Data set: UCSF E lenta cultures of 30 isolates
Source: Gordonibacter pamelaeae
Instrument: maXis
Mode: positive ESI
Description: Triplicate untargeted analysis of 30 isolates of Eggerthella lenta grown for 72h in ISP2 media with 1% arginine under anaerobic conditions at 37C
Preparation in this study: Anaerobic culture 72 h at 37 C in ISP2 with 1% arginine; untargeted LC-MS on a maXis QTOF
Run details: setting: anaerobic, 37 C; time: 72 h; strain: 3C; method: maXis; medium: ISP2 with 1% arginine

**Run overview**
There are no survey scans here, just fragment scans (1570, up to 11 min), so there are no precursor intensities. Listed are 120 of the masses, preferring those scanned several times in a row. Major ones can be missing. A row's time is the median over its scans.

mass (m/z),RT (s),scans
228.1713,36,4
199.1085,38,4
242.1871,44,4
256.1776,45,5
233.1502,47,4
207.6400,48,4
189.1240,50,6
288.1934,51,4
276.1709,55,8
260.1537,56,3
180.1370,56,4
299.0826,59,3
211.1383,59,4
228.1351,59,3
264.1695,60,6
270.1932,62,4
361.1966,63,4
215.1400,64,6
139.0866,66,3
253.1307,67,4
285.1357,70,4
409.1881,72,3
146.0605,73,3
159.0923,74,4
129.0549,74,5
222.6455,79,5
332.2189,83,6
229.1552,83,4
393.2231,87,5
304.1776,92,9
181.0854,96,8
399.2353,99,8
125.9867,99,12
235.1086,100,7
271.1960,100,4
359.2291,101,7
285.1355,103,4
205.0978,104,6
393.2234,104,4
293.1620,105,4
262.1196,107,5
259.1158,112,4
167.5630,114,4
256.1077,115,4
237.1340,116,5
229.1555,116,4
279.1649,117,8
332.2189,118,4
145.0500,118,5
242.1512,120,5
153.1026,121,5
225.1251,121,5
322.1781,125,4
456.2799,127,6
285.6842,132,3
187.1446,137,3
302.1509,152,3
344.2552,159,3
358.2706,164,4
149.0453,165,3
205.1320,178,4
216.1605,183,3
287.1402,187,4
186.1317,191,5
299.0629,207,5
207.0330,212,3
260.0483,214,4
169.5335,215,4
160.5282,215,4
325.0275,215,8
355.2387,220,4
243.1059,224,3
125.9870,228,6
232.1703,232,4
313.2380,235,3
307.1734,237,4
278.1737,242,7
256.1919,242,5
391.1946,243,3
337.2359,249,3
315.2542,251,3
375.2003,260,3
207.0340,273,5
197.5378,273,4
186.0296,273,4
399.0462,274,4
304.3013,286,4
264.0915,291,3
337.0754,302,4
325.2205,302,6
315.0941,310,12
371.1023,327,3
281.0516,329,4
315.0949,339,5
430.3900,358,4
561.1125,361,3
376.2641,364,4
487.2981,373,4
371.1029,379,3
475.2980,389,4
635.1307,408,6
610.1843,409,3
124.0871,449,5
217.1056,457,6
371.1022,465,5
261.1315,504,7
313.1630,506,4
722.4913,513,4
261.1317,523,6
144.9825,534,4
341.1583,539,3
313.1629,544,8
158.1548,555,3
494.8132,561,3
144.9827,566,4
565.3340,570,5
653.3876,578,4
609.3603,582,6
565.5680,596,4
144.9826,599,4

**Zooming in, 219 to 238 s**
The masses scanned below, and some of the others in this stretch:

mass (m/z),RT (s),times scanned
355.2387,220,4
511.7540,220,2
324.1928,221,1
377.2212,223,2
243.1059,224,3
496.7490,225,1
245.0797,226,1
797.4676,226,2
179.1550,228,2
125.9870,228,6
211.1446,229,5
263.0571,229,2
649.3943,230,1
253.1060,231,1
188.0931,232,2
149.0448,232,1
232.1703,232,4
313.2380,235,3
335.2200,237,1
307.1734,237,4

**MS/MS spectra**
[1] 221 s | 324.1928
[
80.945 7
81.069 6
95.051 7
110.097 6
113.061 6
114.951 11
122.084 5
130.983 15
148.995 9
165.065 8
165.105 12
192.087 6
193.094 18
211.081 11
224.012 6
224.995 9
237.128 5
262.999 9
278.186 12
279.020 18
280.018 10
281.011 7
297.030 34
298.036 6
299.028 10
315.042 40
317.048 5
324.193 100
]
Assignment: Mass differences fit CH2O2 to 278.186. By mass alone: 113.061 C6H9O2+, 110.097 C7H12N+. No formula scored well. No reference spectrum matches.

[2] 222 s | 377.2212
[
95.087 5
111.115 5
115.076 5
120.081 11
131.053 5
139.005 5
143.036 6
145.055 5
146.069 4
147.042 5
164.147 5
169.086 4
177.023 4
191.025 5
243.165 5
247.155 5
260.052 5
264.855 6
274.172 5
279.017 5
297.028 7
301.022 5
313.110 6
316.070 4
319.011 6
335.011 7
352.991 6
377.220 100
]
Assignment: Tentative composition C22H30N2NaO2+. This ion alone may not settle the call.

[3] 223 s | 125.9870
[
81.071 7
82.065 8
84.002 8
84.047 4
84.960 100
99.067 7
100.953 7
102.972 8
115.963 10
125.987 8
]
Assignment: Reads as calcium adduct ion (CaC3H4NO2+). This scan alone may not settle the call.

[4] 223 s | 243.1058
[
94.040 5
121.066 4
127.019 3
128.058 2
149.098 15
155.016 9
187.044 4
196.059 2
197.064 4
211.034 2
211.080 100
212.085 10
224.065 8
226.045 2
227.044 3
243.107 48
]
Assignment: Mass differences fit CH4O to 211.080. Formula candidates: C12H19O3S+, score 0.08. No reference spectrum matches.

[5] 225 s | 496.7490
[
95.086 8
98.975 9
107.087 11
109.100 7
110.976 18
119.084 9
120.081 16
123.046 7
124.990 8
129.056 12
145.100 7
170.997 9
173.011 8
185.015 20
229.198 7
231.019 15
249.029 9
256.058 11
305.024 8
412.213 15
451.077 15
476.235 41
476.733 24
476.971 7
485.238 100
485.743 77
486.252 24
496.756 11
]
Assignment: By mass alone: 129.056 C6H9O3+, 120.081 C8H10N+, 107.087 C8H11+, 95.086 C7H11+. No formula scored well. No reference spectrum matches.

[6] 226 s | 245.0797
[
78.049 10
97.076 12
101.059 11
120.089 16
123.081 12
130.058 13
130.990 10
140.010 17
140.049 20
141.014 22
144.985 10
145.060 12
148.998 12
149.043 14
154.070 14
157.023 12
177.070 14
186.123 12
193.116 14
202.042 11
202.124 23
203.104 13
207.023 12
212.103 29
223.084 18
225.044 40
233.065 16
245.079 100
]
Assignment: Tentative composition C12H14NaO4+. This scan alone may not settle the call. Much of the strong signal is not assigned to this ion.

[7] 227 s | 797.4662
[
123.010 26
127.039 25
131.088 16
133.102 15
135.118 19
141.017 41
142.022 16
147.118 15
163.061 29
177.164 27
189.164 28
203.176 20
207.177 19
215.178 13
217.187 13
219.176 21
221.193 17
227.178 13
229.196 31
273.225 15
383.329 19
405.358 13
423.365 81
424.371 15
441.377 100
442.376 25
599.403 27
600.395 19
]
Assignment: Tentative composition C42H69O14+.

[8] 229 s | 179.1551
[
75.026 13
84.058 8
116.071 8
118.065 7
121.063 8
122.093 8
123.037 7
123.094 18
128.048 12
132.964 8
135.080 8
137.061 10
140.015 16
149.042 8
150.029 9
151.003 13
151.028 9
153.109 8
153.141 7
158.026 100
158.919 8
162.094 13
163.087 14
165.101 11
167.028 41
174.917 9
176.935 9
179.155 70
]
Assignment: Composition C11H19N2+; not identified further. This scan alone may not settle the call. Much of the strong signal is not assigned to this ion.

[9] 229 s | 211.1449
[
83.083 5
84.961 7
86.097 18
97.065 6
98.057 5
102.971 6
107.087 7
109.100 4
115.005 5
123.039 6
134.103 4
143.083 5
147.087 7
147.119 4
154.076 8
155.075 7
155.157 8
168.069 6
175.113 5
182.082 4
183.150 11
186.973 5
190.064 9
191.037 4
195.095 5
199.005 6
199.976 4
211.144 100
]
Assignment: Tentative composition C11H19N2O2+.

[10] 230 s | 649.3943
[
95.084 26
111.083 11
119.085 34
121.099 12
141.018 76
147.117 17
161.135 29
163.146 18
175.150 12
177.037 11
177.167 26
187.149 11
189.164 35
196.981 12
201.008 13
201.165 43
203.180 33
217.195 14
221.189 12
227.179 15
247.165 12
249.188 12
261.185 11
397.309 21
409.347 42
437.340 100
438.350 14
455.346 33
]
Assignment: [M+H]+ of C36H56O10; probably CC1(C)CCC2(C(=O)O)CCC3(C)C(=CCC4C5(C)CCC(OC6OC(C(=O)O)C(O)C(O)C6O)C(C)(CO)C5CCC43C)C2C1 or a near isomer. Likely class: Prenol lipids.
Annotated peaks: m/z 119.085 C9H11+; m/z 141.018 C6H5O4+; m/z 147.117 C11H15+; m/z 187.149 C14H19+; m/z 189.164 C14H21+; m/z 201.165 C15H21+; m/z 203.180 C15H23+; m/z 217.195 C16H25+; m/z 227.179 C17H23+; m/z 261.185 C17H25O2+; m/z 397.309 C27H41O2+; m/z 409.347 C29H45O+; m/z 437.340 C30H45O2+; m/z 438.350 C30H46O2+•
Ranked candidates for C36H56O10 [M+H]+: CC1(C)CCC2(C(=O)O)CCC3(C)C(=CCC4C5(C)CCC(OC6OC(C(=O)O)C(O)C(O)C6O)C(C)(CO)C5CCC43C)C2C1: 45%; other: 55%

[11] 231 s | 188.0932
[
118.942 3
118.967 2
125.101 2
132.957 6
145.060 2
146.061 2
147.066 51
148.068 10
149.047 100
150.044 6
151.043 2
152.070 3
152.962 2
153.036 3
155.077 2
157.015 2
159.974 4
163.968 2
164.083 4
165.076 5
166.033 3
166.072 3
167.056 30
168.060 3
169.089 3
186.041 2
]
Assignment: Reads as siloxane background ion.

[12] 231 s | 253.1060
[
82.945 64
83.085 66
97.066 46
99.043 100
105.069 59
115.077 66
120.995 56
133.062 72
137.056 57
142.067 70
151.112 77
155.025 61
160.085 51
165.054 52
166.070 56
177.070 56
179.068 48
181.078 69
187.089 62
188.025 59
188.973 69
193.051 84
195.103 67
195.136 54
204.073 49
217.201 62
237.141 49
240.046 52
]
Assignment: Tentative composition C11H18NaO5+. The call may need more than this one scan. Much of the strong signal is not assigned to this ion.

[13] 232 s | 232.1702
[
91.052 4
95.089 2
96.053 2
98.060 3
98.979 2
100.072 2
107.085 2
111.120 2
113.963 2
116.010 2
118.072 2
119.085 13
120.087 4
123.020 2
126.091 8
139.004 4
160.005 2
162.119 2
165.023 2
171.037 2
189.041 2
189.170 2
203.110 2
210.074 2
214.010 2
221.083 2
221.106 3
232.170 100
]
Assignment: Tentative composition C15H22NO+.

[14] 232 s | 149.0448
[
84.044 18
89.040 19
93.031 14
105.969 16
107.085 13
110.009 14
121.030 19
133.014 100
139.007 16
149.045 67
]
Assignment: Composition C5H9O5+; not identified further. This scan alone may not settle the call.

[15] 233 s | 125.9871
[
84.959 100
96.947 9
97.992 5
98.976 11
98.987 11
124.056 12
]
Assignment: Reads as inorganic or metal-containing ion.

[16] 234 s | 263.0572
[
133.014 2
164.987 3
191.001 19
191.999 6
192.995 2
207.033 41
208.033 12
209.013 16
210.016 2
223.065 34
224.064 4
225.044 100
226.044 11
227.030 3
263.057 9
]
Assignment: Reads as siloxane background ion.

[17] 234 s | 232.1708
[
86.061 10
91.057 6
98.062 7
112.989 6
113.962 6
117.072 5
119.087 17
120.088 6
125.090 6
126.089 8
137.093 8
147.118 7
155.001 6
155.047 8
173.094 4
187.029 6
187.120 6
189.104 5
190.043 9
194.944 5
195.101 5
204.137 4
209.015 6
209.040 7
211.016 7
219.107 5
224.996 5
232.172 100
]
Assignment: Composition C15H22NO+; not identified further. This scan alone may not settle the call.

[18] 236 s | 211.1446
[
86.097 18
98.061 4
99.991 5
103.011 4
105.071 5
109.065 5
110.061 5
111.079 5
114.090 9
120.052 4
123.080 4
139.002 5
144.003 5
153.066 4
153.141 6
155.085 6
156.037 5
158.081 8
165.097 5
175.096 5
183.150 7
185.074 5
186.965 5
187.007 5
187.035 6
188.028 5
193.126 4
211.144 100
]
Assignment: [M+H]+ of C11H18N2O2; a weak lead is Cyclo(proline-leucine), CC(C)CC1NC(=O)C2CCCN2C1=O or something close to it.

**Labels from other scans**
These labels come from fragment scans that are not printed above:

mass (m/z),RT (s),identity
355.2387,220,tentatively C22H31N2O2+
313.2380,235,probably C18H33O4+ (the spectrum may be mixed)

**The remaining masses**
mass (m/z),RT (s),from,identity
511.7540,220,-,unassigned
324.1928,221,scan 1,unassigned
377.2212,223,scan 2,tentatively C22H30N2NaO2+
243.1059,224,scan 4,unassigned
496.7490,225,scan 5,unassigned
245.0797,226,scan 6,tentatively C12H14NaO4+ (the spectrum may be mixed)
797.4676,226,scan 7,tentatively C42H69O14+
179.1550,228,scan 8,probably C11H19N2+ (the spectrum may be mixed)
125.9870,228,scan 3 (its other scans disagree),probably a calcium adduct ion
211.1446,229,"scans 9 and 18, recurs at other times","tentatively Cyclo(proline-leucine) or an isomer, C11H18N2O2 [M+H]+ (perhaps background, or a peak's tail)"
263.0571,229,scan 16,probably a siloxane background ion
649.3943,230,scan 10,"likely CC1(C)CCC2(C(=O)O)CCC3(C)C(=CCC4C5(C)CCC(OC6OC(C(=O)O)C(O)C(O)C6O)C(C)(CO)C5CCC43C)C2C1 or an isomer, C36H56O10 [M+H]+"
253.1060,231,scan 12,tentatively C11H18NaO5+ (the spectrum may be mixed)
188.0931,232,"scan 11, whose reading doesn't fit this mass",unassigned
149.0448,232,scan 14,probably C5H9O5+
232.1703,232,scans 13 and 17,tentatively C15H22NO+
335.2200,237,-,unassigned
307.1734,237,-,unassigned